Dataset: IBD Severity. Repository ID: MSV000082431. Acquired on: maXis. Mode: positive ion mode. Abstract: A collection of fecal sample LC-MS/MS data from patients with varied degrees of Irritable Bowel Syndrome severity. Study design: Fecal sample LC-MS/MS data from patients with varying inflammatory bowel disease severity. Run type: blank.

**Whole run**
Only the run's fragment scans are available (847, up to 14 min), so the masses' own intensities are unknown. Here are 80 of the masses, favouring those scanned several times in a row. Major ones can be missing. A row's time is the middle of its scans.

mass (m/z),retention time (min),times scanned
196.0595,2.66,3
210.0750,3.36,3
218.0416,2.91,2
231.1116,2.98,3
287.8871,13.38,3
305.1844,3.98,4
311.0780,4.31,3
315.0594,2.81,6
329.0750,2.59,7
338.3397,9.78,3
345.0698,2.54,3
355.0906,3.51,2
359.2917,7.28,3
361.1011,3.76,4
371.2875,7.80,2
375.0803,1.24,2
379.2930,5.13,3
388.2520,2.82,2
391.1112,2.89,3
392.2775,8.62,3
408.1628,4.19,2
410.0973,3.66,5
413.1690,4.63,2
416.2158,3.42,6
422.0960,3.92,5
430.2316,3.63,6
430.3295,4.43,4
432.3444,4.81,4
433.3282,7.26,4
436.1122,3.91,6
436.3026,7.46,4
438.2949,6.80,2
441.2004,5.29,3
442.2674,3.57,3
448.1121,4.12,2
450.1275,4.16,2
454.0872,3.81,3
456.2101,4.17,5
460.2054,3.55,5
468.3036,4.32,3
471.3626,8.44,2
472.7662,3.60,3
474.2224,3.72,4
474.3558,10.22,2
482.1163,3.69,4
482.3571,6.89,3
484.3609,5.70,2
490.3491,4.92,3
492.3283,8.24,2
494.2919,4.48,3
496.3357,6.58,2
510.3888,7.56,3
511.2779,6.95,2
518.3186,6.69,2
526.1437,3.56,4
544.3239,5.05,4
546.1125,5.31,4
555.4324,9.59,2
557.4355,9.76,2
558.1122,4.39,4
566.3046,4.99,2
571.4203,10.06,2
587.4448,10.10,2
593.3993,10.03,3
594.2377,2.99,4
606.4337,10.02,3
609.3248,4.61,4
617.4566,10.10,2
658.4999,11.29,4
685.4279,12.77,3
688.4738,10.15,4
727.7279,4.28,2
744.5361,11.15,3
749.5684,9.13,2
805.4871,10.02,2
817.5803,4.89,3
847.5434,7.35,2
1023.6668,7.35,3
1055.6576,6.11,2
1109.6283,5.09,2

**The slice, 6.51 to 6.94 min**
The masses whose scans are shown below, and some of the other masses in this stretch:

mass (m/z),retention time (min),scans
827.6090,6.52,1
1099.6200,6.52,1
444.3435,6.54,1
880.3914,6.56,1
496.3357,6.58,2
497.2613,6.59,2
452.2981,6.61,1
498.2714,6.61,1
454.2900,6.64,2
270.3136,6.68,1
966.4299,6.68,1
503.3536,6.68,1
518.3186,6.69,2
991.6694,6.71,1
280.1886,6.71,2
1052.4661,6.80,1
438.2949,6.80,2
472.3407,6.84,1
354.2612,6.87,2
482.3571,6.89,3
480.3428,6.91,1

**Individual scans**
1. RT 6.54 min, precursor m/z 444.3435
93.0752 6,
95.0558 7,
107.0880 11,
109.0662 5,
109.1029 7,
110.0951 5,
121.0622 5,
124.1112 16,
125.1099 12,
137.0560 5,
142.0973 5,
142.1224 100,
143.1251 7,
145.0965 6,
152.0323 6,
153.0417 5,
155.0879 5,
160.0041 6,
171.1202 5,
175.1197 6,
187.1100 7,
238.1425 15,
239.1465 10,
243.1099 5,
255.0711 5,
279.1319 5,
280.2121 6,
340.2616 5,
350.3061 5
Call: Ion formula probably C28H46NO3+. Estimated probability 0.55.
Peak formulas, by exact mass: m/z 110.0951 C7H12N+ | m/z 124.1112 C8H14N+ | m/z 142.1224 C8H16NO+ | m/z 187.1100 C13H15O+ | m/z 238.1425 C13H20NO3+ | m/z 340.2616 C23H34NO+ | m/z 350.3061 C22H40NO2+ loss of C6H6O

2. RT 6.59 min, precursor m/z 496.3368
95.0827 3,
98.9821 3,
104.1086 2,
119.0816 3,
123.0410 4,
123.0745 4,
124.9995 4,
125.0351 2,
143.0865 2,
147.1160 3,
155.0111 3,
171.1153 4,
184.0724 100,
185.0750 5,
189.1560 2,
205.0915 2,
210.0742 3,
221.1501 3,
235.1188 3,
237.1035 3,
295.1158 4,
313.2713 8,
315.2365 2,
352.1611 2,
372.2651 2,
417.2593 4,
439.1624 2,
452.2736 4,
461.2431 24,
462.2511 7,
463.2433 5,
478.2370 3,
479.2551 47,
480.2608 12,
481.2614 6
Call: The ion is C24H51NO7P+. Estimated probability 0.99. Class: Glycerophospholipids.
Peak formulas, by exact mass: m/z 171.1153 C13H15+ | m/z 184.0724 C5H15NO4P+ | m/z 313.2713 C19H37O3+ | m/z 452.2736 C21H43NO7P+ loss of C3H8

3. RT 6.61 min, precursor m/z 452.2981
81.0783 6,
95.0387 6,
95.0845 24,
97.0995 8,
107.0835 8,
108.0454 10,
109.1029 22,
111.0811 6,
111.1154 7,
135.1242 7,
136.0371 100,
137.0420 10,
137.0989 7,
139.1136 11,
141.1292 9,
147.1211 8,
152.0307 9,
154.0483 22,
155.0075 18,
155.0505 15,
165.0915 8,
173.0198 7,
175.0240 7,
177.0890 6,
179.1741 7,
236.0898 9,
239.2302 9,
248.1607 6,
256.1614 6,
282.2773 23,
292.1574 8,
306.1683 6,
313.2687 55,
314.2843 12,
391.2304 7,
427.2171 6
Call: Ion formula probably C25H42NO6+. Estimated probability 0.88.
Peak formulas, by exact mass: m/z 95.0845 C7H11+ | m/z 111.0811 C7H11O+ | m/z 111.1154 C8H15+ | m/z 154.0483 C7H8NO3+ | m/z 165.0915 C10H13O2+ | m/z 175.0240 C6H7O6+ | m/z 177.0890 C11H13O2+ | m/z 236.0898 C12H14NO4+ | m/z 282.2773 C18H36NO+ | m/z 306.1683 C17H24NO4+ | m/z 314.2843 C22H36N+

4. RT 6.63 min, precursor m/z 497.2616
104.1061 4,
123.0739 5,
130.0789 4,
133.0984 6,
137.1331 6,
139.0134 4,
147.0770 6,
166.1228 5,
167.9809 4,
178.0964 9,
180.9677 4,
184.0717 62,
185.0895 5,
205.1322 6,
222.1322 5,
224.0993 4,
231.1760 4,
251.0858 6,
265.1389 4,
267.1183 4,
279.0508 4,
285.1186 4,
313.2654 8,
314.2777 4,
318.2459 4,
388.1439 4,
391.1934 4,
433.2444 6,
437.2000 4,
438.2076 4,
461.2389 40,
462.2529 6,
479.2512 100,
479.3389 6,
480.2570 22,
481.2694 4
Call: Neutral losses: H2O to 479.2512, 2 H2O to 461.2389. Low-mass fragments fit 166.1228 C10H16NO+, 137.1331 C10H17+. Formula: undetermined. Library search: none.

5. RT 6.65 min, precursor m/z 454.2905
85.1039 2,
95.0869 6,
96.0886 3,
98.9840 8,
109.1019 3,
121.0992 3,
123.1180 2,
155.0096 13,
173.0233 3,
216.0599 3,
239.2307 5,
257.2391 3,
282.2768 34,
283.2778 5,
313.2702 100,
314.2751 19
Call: Fragments are those of a lysophosphatidylethanolamine. Mass fits LPE 16:0, C21H44NO7P, as [M+H]+.
Peak formulas, by exact mass: m/z 98.9840 H4O4P+ | m/z 155.0096 C3H8O5P+ | m/z 282.2768 C18H36NO+ | m/z 313.2702 C19H37O3+

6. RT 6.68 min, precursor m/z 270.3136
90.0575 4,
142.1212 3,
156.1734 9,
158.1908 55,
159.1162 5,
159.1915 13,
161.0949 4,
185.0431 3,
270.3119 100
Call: Candidate ion formulas, none certain: C18H40N+ 0.65. If C18H40N+: fragments: 158.1908 C10H24N+, 156.1734 C10H22N+. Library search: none.

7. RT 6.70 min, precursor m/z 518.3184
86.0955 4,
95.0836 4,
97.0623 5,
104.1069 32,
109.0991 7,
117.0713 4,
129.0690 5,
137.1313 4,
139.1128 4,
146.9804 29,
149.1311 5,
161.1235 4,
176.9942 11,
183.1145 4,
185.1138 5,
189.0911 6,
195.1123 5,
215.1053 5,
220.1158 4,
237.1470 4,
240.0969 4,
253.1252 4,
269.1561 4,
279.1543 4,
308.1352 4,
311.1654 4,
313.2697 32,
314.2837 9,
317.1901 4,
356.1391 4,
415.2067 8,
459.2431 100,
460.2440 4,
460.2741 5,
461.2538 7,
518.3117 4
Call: A weak lead: LPC 16:0, C24H50NO7P, [M+Na]+. Estimated probability 0.58.
Peak formulas, by exact mass: m/z 97.0623 C4H10NaO+ | m/z 104.1069 C5H14NO+ | m/z 129.0690 C10H9+ | m/z 146.9804 C2H5NaO4P+ | m/z 149.1311 C11H17+ | m/z 185.1138 C8H18NaO3+ | m/z 189.0911 C12H13O2+ | m/z 215.1053 C14H15O2+ | m/z 314.2837 C22H36N+ | m/z 459.2431 C21H41NaO7P+ loss of C3H9N

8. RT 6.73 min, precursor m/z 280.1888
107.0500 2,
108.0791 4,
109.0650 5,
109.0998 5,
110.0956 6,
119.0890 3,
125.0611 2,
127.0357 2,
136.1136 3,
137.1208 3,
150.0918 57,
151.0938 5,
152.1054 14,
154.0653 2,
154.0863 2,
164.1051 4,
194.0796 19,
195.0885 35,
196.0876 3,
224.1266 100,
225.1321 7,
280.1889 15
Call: Ion C16H26NO3+, likely [M+H]+ of C16H25NO3; structure open. Estimated probability 0.92.
Peak formulas, by exact mass: m/z 108.0791 C7H10N+ | m/z 109.0650 C7H9O+ | m/z 109.0998 C8H13+ | m/z 110.0956 C7H12N+ | m/z 150.0918 C9H12NO+ | m/z 152.1054 C9H14NO+ | m/z 194.0796 C10H12NO3+ loss of C6H14 | m/z 195.0885 C10H13NO3+• | m/z 224.1266 C12H18NO3+ loss of C4H8 | m/z 280.1889 C16H26NO3+ (precursor)

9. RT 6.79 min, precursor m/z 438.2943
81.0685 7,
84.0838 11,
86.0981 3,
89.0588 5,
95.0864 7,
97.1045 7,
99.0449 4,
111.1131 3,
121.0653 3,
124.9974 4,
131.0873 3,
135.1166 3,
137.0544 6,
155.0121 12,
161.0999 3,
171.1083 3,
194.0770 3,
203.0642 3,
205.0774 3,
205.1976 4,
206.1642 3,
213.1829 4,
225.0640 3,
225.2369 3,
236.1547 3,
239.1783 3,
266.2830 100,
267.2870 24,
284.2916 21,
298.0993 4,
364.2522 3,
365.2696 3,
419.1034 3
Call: Level 3: C21H44NO6P | [M+H]+ | LPE O-16:1 or isomer.
Peak formulas, by exact mass: m/z 81.0685 C6H9+ | m/z 95.0864 C7H11+ | m/z 266.2830 C18H36N+ | m/z 284.2916 C18H38NO+

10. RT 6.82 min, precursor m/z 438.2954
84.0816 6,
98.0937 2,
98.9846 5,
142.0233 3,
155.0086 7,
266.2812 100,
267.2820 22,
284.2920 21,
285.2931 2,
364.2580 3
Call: Ion C21H45NO6P+, likely [M+H]+ of C21H44NO6P; structure open. Estimated probability 0.97. Class: Glycerophospholipids.
Peak formulas, by exact mass: m/z 84.0816 C5H10N+ | m/z 98.9846 H4O4P+ | m/z 155.0086 C3H8O5P+ | m/z 266.2812 C18H36N+ | m/z 284.2920 C18H38NO+

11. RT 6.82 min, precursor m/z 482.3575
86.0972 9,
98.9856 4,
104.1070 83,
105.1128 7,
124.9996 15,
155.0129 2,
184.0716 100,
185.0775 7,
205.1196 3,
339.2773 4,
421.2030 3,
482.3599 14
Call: Level 3: C24H52NO6P | [M+H]+ | LPC O-16:0 or isomer.
Peak formulas, by exact mass: m/z 86.0972 C5H12N+ | m/z 104.1070 C5H14NO+ | m/z 124.9996 C2H6O4P+ | m/z 184.0716 C5H15NO4P+ | m/z 482.3599 C24H53NO6P+ (precursor)

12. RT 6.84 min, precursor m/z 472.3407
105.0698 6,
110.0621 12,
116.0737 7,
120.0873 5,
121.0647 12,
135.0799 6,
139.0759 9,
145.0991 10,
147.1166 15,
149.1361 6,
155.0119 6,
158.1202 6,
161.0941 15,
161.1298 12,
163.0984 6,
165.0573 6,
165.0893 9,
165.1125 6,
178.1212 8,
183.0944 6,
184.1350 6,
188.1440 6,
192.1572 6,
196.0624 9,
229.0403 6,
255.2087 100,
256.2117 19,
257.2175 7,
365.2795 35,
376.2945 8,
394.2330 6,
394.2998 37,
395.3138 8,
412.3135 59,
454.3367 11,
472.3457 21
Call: Ion formula probably C29H46NO4+.

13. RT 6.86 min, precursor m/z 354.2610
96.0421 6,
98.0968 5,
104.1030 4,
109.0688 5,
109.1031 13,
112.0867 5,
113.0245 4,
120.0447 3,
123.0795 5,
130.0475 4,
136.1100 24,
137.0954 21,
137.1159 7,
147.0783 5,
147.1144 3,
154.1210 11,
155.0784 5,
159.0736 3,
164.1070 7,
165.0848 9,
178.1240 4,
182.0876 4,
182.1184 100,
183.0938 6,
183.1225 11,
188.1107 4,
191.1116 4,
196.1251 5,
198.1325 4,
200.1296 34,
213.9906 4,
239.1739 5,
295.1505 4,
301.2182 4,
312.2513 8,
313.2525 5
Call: The ion is C20H36NO4+. This scan alone may not settle the call.

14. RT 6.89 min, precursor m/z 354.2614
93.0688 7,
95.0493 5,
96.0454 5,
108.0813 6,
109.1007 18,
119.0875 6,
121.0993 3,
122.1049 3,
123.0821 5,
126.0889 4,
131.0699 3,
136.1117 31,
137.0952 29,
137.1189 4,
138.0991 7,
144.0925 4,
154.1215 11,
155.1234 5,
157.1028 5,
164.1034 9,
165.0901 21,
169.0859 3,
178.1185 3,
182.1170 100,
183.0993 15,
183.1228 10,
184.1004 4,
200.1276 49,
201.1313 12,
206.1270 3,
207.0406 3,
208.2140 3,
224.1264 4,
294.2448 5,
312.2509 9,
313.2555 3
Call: The ion is C20H36NO4+. Estimated probability 1.00.
Peak formulas, by exact mass: m/z 93.0688 C7H9+ | m/z 95.0493 C6H7O+ | m/z 108.0813 C7H10N+ | m/z 109.1007 C8H13+ | m/z 136.1117 C9H14N+ | m/z 137.0952 C9H13O+ | m/z 154.1215 C9H16NO+ | m/z 165.0901 C10H13O2+ | m/z 182.1170 C10H16NO2+ | m/z 200.1276 C10H18NO3+ | m/z 312.2509 C18H34NO3+ loss of C2H2O

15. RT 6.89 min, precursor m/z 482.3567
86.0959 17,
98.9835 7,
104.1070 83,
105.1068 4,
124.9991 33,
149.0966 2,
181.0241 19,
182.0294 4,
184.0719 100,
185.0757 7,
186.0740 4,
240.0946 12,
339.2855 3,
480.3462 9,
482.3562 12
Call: [M+H]+ of C24H52NO6P. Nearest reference: LPC O-16:0; the fit is partial.
Peak formulas, by exact mass: m/z 86.0959 C5H12N+ | m/z 98.9835 H4O4P+ | m/z 104.1070 C5H14NO+ | m/z 124.9991 C2H6O4P+ | m/z 184.0719 C5H15NO4P+ | m/z 482.3562 C24H53NO6P+ (precursor)

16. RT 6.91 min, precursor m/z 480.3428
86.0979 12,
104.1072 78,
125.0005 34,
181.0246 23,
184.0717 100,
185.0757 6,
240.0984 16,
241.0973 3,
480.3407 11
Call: The ion is C24H51NO6P+. Estimated probability 1.00.
Peak formulas, by exact mass: m/z 104.1072 C5H14NO+ | m/z 125.0005 C2H6O4P+ | m/z 181.0246 C5H10O5P+ | m/z 184.0717 C5H15NO4P+ | m/z 240.0984 C8H19NO5P+ | m/z 480.3407 C24H51NO6P+ (precursor)

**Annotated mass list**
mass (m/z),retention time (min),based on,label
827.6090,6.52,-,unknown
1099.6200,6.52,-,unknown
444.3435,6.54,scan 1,tentatively C28H46NO3+
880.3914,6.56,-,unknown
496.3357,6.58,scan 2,C24H51NO7P+
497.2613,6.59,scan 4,unknown
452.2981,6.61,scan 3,tentatively C25H42NO6+
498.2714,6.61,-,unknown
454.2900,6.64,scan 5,"LPE 16:0, C21H44NO7P [M+H]+"
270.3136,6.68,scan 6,unknown
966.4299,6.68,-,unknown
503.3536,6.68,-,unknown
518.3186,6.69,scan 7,"tentatively LPC 16:0, C24H50NO7P [M+Na]+"
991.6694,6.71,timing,probably [2M+H]+ of the molecule that gives 518.3186 (tentatively LPC 16:0)
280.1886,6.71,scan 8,probably C16H25NO3 [M+H]+
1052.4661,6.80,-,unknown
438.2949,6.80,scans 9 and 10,"tentatively LPE O-16:1 or an isomer, C21H44NO6P [M+H]+"
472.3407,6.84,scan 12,tentatively C29H46NO4+
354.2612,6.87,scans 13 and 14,probably C20H36NO4+
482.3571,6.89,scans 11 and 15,"tentatively LPC O-16:0 or an isomer, C24H52NO6P [M+H]+"
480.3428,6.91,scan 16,C24H51NO6P+

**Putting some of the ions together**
- At 6.69 min, 2 masses probably come from one molecule, tentatively LPC 16:0 (C24H50NO7P): 518.3186 [M+Na]+ and 991.6694 [2M+H]+.